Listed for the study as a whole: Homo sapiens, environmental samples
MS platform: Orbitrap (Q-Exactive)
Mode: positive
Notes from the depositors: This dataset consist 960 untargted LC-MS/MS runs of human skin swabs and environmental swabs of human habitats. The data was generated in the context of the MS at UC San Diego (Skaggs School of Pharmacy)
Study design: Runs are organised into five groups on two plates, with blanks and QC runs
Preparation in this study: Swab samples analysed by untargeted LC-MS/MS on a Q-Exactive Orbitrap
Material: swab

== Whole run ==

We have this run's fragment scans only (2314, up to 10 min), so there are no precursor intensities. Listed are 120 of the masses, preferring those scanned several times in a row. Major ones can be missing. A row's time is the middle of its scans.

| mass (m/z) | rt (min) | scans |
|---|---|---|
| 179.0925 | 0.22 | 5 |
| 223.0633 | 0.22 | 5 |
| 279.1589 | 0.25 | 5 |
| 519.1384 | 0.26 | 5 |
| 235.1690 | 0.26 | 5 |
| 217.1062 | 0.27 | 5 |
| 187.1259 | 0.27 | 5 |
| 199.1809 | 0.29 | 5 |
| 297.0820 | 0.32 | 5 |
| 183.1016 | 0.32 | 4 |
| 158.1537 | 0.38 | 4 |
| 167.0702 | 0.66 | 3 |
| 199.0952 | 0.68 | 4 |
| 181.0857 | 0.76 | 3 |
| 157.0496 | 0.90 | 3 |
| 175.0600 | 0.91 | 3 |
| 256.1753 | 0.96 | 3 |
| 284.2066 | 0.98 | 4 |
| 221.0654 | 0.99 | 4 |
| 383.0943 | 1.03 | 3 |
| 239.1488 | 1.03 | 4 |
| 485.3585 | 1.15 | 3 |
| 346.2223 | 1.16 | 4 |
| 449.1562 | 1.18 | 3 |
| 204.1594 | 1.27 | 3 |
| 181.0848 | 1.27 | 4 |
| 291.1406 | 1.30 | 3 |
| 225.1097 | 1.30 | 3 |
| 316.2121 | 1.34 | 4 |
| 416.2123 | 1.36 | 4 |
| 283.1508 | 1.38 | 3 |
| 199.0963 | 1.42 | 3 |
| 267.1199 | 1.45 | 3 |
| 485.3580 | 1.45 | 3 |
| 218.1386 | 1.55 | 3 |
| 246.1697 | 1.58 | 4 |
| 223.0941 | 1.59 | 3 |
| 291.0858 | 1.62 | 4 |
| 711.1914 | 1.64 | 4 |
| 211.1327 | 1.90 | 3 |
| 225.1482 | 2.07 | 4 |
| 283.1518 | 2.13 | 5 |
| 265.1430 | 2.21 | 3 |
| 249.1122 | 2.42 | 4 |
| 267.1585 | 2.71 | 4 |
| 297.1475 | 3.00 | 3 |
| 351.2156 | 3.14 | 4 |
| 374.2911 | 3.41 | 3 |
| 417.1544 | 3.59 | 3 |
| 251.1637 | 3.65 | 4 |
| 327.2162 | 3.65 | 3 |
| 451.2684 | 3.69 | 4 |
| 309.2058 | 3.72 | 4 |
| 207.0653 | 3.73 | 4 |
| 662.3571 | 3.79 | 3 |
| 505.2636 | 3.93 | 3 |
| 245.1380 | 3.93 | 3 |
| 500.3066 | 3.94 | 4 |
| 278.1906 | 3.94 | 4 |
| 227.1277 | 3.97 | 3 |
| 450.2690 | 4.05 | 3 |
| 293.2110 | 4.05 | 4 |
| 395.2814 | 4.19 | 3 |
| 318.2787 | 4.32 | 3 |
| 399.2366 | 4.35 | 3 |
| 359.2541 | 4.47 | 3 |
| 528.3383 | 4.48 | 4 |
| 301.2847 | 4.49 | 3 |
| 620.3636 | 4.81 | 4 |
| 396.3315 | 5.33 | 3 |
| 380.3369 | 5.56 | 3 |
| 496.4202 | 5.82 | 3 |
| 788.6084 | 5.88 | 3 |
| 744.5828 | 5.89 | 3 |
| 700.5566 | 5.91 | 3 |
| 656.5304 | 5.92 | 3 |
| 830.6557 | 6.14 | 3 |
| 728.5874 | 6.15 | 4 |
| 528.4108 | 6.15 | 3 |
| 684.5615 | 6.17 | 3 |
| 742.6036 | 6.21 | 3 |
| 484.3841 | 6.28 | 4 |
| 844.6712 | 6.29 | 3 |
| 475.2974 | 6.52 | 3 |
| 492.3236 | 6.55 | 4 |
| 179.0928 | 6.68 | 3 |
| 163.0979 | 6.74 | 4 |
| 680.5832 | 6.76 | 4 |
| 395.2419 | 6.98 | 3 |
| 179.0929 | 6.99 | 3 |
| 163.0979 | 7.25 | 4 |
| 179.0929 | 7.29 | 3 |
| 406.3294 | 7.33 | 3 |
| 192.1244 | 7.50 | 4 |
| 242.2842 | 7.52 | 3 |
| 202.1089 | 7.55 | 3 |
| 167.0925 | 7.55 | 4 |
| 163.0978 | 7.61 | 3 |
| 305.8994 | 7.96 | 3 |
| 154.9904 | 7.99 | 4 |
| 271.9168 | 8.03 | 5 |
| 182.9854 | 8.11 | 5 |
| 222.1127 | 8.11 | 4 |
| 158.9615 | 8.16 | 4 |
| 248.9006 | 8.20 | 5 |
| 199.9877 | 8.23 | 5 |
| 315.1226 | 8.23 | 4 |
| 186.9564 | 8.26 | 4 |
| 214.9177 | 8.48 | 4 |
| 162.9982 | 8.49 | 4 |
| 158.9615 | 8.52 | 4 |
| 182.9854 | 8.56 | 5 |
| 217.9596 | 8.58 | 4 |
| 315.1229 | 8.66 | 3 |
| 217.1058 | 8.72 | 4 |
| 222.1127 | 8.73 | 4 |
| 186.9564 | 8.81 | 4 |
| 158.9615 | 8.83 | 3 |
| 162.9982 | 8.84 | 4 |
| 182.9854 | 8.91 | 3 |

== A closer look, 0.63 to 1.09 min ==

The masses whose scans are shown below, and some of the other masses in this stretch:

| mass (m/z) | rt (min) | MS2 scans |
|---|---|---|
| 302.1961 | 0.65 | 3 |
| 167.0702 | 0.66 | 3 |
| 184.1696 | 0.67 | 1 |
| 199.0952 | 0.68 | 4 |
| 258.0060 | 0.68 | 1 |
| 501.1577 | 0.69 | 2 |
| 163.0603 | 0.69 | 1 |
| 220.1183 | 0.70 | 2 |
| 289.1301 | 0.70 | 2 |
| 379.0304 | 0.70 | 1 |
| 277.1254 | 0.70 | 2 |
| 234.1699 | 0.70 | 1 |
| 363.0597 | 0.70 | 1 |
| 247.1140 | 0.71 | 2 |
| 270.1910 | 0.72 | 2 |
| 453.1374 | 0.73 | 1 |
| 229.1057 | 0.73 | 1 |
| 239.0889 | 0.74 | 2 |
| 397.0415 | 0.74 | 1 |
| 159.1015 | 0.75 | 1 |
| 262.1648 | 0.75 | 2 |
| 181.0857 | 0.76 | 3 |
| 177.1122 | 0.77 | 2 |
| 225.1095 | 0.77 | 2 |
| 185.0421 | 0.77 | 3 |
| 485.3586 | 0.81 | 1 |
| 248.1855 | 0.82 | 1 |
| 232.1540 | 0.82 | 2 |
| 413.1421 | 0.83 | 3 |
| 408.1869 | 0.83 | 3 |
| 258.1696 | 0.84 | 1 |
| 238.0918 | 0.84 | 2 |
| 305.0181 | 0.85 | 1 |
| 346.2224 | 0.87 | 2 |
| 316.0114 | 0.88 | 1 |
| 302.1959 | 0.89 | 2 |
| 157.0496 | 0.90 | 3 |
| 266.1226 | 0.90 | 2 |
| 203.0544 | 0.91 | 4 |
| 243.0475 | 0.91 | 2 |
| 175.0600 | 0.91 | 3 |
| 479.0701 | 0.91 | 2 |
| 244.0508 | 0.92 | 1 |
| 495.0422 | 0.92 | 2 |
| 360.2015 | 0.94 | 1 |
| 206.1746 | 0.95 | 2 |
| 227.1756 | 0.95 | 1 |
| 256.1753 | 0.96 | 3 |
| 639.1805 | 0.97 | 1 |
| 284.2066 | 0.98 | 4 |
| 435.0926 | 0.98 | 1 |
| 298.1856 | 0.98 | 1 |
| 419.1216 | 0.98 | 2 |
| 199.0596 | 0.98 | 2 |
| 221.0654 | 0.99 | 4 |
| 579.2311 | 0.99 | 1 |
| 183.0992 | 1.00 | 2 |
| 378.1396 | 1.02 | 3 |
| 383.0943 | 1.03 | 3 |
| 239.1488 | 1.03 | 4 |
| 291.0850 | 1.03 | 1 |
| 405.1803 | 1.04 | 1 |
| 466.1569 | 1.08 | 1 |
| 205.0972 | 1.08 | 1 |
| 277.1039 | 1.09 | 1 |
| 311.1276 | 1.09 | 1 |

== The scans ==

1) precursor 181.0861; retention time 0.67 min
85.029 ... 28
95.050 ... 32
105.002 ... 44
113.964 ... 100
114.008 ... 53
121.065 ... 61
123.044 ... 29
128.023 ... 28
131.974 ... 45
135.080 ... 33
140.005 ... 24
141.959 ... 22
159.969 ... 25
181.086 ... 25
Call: Ion formula probably C10H13O3+.

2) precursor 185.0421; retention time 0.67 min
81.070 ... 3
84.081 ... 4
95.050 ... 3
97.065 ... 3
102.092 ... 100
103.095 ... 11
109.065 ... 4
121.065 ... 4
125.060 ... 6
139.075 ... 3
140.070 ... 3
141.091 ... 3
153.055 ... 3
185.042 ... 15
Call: Composition C6H10NaO5+; not identified further. This ion alone may not settle the call. Some main peaks are unassigned, so the spectrum may be mixed.

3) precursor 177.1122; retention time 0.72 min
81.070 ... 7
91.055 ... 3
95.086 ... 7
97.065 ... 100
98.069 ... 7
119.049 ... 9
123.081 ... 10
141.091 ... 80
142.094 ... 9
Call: Ion C8H17O4+, likely [M+H]+ of C8H16O4; structure open. Estimated probability 0.97.
Structure candidates for C8H16O4 [M+H]+, most likely first: 0.18 CC(O)C1(O)CCC(O)OC1C (in silico); 0.04 2,3-Dihydropyrenophorolic acid, CC(O)CCC(O)CCC(=O)O; 0.78 other
Fragment ions: 81.070 C6H9+; 95.086 C7H11+; 97.065 C6H9O+; 123.081 C8H11O+ (3 H2O lost); 141.091 C8H13O2+ (2 H2O lost)

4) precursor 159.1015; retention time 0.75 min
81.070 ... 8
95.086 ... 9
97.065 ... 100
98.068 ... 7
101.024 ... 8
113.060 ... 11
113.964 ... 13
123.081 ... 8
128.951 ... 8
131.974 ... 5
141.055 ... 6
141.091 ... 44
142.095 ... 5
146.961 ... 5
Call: Ion C8H15O3+, likely [M+H]+ of C8H14O3; structure open. Estimated probability 0.91.
Fragment ions: 81.070 C6H9+ (C2H6O3 lost); 95.086 C7H11+ (CH2O2 + H2O lost); 97.065 C6H9O+ (C2H6O2 lost); 101.024 C4H5O3+ (C4H10 lost); 113.060 C6H9O2+ (C2H6O lost); 123.081 C8H11O+ (2 H2O lost); 141.091 C8H13O2+ (H2O lost)

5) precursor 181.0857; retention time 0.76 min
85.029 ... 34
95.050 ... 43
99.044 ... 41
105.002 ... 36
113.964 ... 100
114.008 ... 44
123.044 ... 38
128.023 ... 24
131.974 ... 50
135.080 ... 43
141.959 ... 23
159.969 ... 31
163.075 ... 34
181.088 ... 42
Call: Mass differences fit H2O to 163.075, CH2O2 to 135.080. By mass alone: 135.080 C9H11O+, 123.044 C7H7O2+, 99.044 C5H7O2+, 95.050 C6H7O+, 85.029 C4H5O2+.

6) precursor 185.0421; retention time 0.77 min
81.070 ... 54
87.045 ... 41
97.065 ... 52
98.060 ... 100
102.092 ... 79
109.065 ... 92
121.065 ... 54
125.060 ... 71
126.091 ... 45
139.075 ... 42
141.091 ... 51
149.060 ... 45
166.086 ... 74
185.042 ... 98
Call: Composition C6H10NaO5+; not identified further. This ion alone may not settle the call. Some main peaks are unassigned, so the spectrum may be mixed.

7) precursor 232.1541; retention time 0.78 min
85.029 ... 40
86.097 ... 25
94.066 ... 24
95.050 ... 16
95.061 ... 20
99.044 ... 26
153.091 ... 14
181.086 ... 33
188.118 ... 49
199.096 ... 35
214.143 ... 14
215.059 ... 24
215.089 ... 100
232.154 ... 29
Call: Ion formula probably C11H22NO4+. Some main peaks are unassigned, so the spectrum may be mixed.

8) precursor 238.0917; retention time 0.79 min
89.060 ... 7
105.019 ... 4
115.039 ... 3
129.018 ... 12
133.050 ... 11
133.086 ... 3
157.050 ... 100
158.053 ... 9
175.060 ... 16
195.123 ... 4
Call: Ion C8H16NO7+, likely [M+NH4]+ of C8H12O7; structure open. Estimated probability 0.98.
Fragment ions: 89.060 C4H9O2+ (C4H7NO5 lost); 105.019 C3H5O4+ (C5H11NO3 lost); 129.018 C5H5O4+; 133.050 C5H9O4+ (C3H7NO3 lost); 157.050 C7H9O4+; 175.060 C7H11O5+ (CH5NO2 lost)

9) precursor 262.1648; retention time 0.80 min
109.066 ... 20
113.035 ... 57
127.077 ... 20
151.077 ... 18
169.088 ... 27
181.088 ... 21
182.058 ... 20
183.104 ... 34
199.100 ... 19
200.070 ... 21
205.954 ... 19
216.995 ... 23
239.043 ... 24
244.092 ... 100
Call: Ion formula probably C12H24NO5+. This scan alone may not settle the call. Some main peaks are unassigned, so the spectrum may be mixed.

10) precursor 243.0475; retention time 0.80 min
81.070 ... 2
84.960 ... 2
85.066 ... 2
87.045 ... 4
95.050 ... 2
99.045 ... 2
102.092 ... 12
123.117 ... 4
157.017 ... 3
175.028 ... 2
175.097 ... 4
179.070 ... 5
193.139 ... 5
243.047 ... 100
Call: Comes out with scan 8, and the two masses fit one molecule, C8H12O7, as [M+NH4]+ there and [M+Na]+ here. Without that clue: By mass alone: 87.045 C4H7O2+.

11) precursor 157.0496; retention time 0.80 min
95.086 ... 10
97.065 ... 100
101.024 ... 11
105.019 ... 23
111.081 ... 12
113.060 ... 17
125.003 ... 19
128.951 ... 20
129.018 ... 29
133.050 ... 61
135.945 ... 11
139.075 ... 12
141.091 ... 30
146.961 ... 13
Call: Composition C7H9O4+; not identified further.

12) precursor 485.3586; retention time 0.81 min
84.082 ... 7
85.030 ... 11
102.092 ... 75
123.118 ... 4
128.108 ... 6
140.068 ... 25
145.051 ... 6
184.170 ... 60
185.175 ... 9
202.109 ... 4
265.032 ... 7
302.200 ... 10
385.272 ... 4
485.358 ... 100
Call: [M+H]+ of C26H48N2O6; best candidate, uncertain: CC1(C)CC(OC(=O)CCC(=O)OC2CC(C)(C)N(CCO)C(C)(C)C2)CC(C)(C)N1CCO. This scan alone may not settle the call. Estimated probability 0.65.
Structure candidates for C26H48N2O6 [M+H]+, most likely first: 0.65 CC1(C)CC(OC(=O)CCC(=O)OC2CC(C)(C)N(CCO)C(C)(C)C2)CC(C)(C)N1CCO; 0.03 CCON1C(C)(C)CC(OC(=O)CCC(=O)OC2CC(C)(C)N(OCC)C(C)(C)C2)CC1(C)C; 0.32 other
Fragment ions: 102.092 C5H12NO+; 123.118 C9H15+; 184.170 C11H22NO+; 385.272 C25H37O3+; 485.358 C26H49N2O6+ (precursor)

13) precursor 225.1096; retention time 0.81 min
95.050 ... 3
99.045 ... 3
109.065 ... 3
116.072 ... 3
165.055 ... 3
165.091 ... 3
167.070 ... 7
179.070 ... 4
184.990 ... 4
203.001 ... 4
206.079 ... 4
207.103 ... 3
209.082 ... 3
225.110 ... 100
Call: Ion formula probably C10H18NaO4+. This scan alone may not settle the call.

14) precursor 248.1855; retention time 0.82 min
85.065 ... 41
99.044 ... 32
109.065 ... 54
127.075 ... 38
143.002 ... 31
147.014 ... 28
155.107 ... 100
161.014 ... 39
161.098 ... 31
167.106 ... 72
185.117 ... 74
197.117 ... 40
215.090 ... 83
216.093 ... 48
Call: Ion formula probably C12H26NO4+. This scan alone may not settle the call.

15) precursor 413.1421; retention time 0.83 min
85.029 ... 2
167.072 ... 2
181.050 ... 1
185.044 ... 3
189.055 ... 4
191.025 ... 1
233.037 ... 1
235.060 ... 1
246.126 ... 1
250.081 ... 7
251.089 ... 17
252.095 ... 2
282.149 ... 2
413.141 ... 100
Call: [M+Na]+ of C17H26O10; a weak lead is COc1cc(CC(O)CO)cc(OC)c1OC1OC(CO)C(O)C(O)C1O or something close to it. Estimated probability 0.64.
Fragment ions: 85.029 C4H5O2+; 181.050 C9H9O4+; 185.044 C8H9O5+; 189.055 C11H9O3+; 250.081 C11H15NaO5+•; 251.089 C11H16NaO5+ (C6H10O5 lost); 413.141 C17H26NaO10+ (precursor)

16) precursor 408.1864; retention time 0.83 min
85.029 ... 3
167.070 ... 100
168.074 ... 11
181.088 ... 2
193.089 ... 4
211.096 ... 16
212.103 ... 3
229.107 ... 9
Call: Comes out with scan 15, and the two masses fit one molecule, C17H26O10, as [M+Na]+ there and [M+NH4]+ here. [M+NH4]+ of C17H26O10; a weak lead is COc1cc(CC(O)CO)cc(OC)c1OC1OC(CO)C(O)C(O)C1O or something close to it. Estimated probability 0.53.
Fragment ions: 167.070 C9H11O3+; 211.096 C11H15O4+ (C6H15NO6 lost); 229.107 C11H17O5+ (C6H13NO5 lost)

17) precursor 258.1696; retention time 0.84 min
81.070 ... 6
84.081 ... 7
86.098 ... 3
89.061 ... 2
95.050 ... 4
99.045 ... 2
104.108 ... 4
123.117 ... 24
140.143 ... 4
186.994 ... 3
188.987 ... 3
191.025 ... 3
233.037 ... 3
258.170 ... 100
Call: Ion formula probably C13H24NO4+. Estimated probability 0.76.
Fragment ions: 81.070 C6H9+ (C7H15NO4 lost); 84.081 C5H10N+ (C8H14O4 lost); 89.061 C4H9O2+ (C9H15NO2 lost); 123.117 C9H15+ (C4H9NO4 lost); 140.143 C9H18N+ (C4H6O4 lost); 258.170 C13H24NO4+ (precursor)

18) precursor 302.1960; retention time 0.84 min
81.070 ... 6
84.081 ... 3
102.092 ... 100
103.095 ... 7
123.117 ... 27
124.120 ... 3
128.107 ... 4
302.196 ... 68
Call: [M+H]+ of C15H27NO5; best candidate, uncertain: CC1(C)CC(OC(=O)CCC(=O)O)CC(C)(C)N1CCO. Estimated probability 0.66.
Structure candidates for C15H27NO5 [M+H]+, most likely first: 0.66 CC1(C)CC(OC(=O)CCC(=O)O)CC(C)(C)N1CCO; 0.05 CC1(C)CC(O)CC(C)(C)N1CCOC(=O)CCC(=O)O; 0.04 CCON1C(C)(C)CC(OC(=O)CCC(=O)O)CC1(C)C; 0.03 CC(O)N1C(C)(C)CC(OC(=O)CCC(=O)O)CC1(C)C; 0.22 other
Fragment ions: 81.070 C6H9+; 102.092 C5H12NO+; 123.117 C9H15+ (C6H13NO5 lost); 302.196 C15H28NO5+ (precursor)

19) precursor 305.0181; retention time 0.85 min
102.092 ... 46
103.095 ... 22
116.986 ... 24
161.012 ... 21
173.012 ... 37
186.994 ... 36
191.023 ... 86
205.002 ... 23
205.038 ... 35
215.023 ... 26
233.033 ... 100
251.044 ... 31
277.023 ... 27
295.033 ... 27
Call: Likely metal adduct ion. Estimated probability 0.56.

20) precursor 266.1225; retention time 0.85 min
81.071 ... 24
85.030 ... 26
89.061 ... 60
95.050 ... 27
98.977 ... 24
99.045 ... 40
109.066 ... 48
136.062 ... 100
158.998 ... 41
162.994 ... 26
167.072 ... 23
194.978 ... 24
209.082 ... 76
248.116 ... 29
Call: Unassigned.

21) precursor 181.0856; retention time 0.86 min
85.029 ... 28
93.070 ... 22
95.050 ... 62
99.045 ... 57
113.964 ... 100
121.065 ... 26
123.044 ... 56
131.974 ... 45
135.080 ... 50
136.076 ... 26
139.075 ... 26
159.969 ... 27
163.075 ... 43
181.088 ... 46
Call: Ion formula probably C10H13O3+. Estimated probability 0.67.
Fragment ions: 85.029 C4H5O2+ (C6H8O lost); 93.070 C7H9+ (C3H4O3 lost); 95.050 C6H7O+ (C4H6O2 lost); 99.045 C5H7O2+ (C5H6O lost); 121.065 C8H9O+ (C2H4O2 lost); 123.044 C7H7O2+ (C3H6O lost); 135.080 C9H11O+ (CH2O2 lost); 139.075 C8H11O2+ (C2H2O lost); 163.075 C10H11O2+ (H2O lost); 181.088 C10H13O3+ (precursor)

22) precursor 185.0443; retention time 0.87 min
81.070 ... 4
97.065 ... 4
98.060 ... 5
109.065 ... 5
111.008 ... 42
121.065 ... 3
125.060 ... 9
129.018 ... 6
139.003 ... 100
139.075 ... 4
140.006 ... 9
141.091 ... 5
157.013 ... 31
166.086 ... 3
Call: Composition C8H9O5+; not identified further. Estimated probability 1.00.
Structure candidates, most likely first: 0.12 3-ethoxycarbonylpent-2-enedioic acid, CCOC(=O)C(=CC(=O)O)CC(=O)O as [M+H-H2O]+; 0.12 ethyl 2-(2,5-dioxofuran-3-yl)acetate, CCOC(=O)CC1=CC(=O)OC1=O as [M+H]+; 0.12 Ethyl aconitate, CCOC(=O)C=C(CC(=O)O)C(=O)O as [M+H-H2O]+; 0.04 ethyl (2E)-2-(4-hydroxy-5-oxofuran-2-ylidene)acetate, CCOC(=O)C=C1C=C(O)C(=O)O1 as [M+H]+; 0.60 other
Fragment ions: 111.008 C5H3O3+ (C3H6O2 lost); 129.018 C5H5O4+ (C3H4O lost); 157.013 C6H5O5+ (C2H4 lost)

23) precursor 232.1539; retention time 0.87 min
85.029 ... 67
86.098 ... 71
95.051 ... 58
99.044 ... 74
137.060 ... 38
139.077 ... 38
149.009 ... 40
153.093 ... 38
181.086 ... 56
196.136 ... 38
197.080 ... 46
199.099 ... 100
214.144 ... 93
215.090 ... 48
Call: Mass differences fit H2O to 214.144. By mass alone: 99.044 C5H7O2+, 85.029 C4H5O2+.

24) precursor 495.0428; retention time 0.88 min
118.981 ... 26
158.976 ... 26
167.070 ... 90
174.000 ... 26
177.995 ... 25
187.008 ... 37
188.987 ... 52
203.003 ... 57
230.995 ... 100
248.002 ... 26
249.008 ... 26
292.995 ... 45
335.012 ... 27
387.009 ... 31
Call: Reads as calcium adduct ion (CaC14H20N4O11Cl+). Estimated probability 0.53.

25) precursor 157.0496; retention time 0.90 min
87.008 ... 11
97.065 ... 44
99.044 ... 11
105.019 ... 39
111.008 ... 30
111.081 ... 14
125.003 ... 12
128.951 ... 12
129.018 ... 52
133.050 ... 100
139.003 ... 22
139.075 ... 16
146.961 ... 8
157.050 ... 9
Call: Composition C7H9O4+; not identified further. Estimated probability 0.95.
Fragment ions: 87.008 C3H3O3+ (C4H6O lost); 99.044 C5H7O2+ (C2H2O2 lost); 105.019 C3H5O4+ (C4H4 lost); 111.008 C5H3O3+ (C2H6O lost); 129.018 C5H5O4+ (C2H4 lost); 157.050 C7H9O4+ (precursor)

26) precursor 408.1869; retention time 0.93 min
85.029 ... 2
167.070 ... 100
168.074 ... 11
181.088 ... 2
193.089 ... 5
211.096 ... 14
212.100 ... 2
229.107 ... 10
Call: Elutes with scan 15, and the two masses fit one molecule, C17H26O10, as [M+Na]+ there and [M+NH4]+ here. [M+NH4]+ of C17H26O10; a weak lead is COc1cc(CC(O)CO)cc(OC)c1OC1OC(CO)C(O)C(O)C1O or something close to it. Estimated probability 0.53.
Fragment ions: 167.070 C9H11O3+; 211.096 C11H15O4+ (C6H15NO6 lost); 229.107 C11H17O5+ (C6H13NO5 lost)

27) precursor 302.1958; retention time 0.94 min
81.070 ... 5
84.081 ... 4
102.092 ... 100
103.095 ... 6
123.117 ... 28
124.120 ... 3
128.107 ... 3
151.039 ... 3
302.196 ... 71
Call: [M+H]+ of C15H27NO5; best candidate, uncertain: CC1(C)CC(OC(=O)CCC(=O)O)CC(C)(C)N1CCO. Estimated probability 0.66.
Structure candidates for C15H27NO5 [M+H]+, most likely first: 0.66 CC1(C)CC(OC(=O)CCC(=O)O)CC(C)(C)N1CCO; 0.05 CC1(C)CC(O)CC(C)(C)N1CCOC(=O)CCC(=O)O; 0.04 CCON1C(C)(C)CC(OC(=O)CCC(=O)O)CC1(C)C; 0.03 CC(O)N1C(C)(C)CC(OC(=O)CCC(=O)O)CC1(C)C; 0.22 other
Fragment ions: 81.070 C6H9+; 102.092 C5H12NO+; 123.117 C9H15+ (C6H13NO5 lost); 302.196 C15H28NO5+ (precursor)

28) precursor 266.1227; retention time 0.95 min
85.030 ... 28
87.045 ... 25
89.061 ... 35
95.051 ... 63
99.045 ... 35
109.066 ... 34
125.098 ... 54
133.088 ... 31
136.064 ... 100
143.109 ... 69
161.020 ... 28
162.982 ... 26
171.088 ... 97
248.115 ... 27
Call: By mass alone: 171.088 C6H11N4O2+.

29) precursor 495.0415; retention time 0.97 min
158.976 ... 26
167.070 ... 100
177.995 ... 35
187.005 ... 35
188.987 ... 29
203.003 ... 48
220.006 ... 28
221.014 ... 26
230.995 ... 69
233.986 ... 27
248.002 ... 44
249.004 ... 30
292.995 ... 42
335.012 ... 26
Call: Reads as calcium adduct ion (CaC14H20N4O11Cl+). Estimated probability 0.53.

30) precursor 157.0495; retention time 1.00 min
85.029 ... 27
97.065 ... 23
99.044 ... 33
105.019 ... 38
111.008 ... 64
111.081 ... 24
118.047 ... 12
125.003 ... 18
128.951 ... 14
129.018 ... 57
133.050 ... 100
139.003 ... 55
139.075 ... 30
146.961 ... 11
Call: Ion C7H9O4+, likely [M+H]+ of C7H8O4; structure open.

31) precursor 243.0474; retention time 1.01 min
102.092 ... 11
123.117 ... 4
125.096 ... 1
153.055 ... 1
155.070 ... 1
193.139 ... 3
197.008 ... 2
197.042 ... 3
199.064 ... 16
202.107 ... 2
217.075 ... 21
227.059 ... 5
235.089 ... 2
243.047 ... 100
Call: This mass peaks at the same time as that of scan 8, and the two masses fit one molecule, C8H12O7, as [M+NH4]+ there and [M+Na]+ here. So this ion is probably C8H12NaO7+.

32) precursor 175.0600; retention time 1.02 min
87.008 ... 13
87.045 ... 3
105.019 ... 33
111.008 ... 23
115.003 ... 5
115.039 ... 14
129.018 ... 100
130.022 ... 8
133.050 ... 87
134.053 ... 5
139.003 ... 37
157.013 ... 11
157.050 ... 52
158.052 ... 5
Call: Composition C7H11O5+; not identified further. Estimated probability 1.00.
Fragment ions: 87.008 C3H3O3+ (C4H8O2 lost); 105.019 C3H5O4+ (C4H6O lost); 111.008 C5H3O3+; 115.003 C4H3O4+ (C3H8O lost); 115.039 C5H7O3+ (C2H4O2 lost); 129.018 C5H5O4+ (C2H6O lost); 133.050 C5H9O4+ (C2H2O lost); 157.050 C7H9O4+ (H2O lost)

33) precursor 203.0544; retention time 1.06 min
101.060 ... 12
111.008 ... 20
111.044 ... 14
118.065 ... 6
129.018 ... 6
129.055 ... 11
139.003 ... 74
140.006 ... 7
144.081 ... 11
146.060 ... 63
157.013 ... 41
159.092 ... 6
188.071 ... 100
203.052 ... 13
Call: Composition C8H11O6+; not identified further. This scan alone may not settle the call.

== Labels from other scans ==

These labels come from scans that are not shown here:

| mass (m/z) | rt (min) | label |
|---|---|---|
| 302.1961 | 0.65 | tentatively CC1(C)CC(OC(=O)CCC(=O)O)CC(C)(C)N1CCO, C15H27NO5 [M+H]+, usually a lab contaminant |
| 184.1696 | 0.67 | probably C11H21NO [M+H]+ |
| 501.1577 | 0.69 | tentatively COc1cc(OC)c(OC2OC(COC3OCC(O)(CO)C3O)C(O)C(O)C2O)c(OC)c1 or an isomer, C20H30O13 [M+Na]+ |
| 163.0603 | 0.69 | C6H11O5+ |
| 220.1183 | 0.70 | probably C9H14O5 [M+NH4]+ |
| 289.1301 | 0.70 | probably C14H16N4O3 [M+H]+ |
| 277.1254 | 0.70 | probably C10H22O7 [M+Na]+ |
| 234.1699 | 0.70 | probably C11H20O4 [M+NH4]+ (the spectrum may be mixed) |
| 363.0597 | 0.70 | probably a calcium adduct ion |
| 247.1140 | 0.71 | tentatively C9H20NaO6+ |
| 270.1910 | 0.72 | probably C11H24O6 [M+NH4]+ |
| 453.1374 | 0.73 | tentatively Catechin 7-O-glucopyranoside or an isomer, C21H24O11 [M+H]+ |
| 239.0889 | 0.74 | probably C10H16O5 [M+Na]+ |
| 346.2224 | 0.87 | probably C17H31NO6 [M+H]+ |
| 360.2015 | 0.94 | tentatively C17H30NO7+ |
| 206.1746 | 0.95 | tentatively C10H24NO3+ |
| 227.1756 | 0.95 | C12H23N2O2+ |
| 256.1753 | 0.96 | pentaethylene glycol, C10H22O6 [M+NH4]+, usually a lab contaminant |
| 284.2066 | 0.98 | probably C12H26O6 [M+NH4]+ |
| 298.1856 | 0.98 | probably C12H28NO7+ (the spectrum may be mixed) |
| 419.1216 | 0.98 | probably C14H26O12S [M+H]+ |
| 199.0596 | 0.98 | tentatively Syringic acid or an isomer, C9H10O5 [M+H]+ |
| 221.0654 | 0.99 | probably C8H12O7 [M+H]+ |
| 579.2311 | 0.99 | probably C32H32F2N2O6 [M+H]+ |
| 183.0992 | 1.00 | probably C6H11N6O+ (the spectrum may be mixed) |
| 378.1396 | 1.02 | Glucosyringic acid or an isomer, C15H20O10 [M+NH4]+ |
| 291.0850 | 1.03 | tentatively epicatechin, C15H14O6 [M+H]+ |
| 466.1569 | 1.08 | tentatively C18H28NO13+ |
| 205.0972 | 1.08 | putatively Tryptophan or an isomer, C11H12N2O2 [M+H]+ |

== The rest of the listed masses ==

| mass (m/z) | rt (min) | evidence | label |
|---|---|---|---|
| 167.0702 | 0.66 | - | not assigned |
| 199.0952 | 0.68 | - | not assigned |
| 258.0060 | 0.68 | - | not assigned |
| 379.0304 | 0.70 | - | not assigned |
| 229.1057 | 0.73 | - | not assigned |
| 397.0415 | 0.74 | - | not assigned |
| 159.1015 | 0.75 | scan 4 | probably C8H14O3 [M+H]+ |
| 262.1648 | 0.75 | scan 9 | tentatively C12H24NO5+ (the spectrum may be mixed) |
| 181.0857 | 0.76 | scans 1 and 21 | tentatively C10H13O3+ |
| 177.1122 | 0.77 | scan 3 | probably C8H16O4 [M+H]+ |
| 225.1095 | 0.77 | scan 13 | tentatively C10H18NaO4+ |
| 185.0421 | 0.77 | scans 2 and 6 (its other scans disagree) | probably C6H10NaO5+ (the spectrum may be mixed) |
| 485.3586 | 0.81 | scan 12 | tentatively CC1(C)CC(OC(=O)CCC(=O)OC2CC(C)(C)N(CCO)C(C)(C)C2)CC(C)(C)N1CCO, C26H48N2O6 [M+H]+, usually a lab contaminant |
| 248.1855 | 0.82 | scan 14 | tentatively C12H26NO4+ |
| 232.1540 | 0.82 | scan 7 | tentatively C11H22NO4+ (the spectrum may be mixed) |
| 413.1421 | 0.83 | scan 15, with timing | probably [M+Na]+ of the molecule that gives 408.1869 (tentatively COc1cc(CC(O)CO)cc(OC)c1OC1OC(CO)C(O)C(O)C1O or an isomer) |
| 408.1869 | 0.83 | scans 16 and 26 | tentatively COc1cc(CC(O)CO)cc(OC)c1OC1OC(CO)C(O)C(O)C1O or an isomer, C17H26O10 [M+NH4]+ |
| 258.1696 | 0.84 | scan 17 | tentatively C13H24NO4+ |
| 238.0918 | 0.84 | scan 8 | probably C8H12O7 [M+NH4]+ |
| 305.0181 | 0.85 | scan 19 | probably a metal adduct ion |
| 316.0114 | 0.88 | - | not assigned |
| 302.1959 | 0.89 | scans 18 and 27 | tentatively CC1(C)CC(OC(=O)CCC(=O)O)CC(C)(C)N1CCO, C15H27NO5 [M+H]+, usually a lab contaminant |
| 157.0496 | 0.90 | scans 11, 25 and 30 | probably C7H8O4 [M+H]+ |
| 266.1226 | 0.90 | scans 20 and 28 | not assigned |
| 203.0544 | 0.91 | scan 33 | probably C8H11O6+ |
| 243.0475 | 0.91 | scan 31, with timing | probably [M+Na]+ of the molecule that gives 238.0918 (C8H12O7) |
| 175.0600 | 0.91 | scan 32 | C7H11O5+ |
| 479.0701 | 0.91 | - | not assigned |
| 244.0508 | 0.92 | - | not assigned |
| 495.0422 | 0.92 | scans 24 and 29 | probably a calcium adduct ion |
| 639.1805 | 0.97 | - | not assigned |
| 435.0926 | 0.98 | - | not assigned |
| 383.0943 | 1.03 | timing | probably [M+Na]+ of the molecule that gives 378.1396 (Glucosyringic acid or an isomer) |
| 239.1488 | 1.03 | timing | probably [M+H]+ of the molecule that gives 256.1753 (pentaethylene glycol), usually a lab contaminant |
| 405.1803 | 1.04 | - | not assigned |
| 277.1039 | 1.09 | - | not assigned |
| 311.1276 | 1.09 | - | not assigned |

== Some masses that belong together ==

- At 0.83 min, 2 masses probably come from one molecule, tentatively COc1cc(CC(O)CO)cc(OC)c1OC1OC(CO)C(O)C(O)C1O or an isomer (C17H26O10): 408.1869 [M+NH4]+ and 413.1421 [M+Na]+.
- At 0.84 min, 2 masses probably come from one molecule, C8H12O7: 238.0918 [M+NH4]+ and 243.0475 [M+Na]+.
- At 0.96 min, 2 masses probably come from one molecule, pentaethylene glycol (C10H22O6), usually a lab contaminant: 256.1753 [M+NH4]+ and 239.1488 [M+H]+.
- At 1.02 min, 2 masses probably come from one molecule, Glucosyringic acid or an isomer (C15H20O10): 378.1396 [M+NH4]+ and 383.0943 [M+Na]+.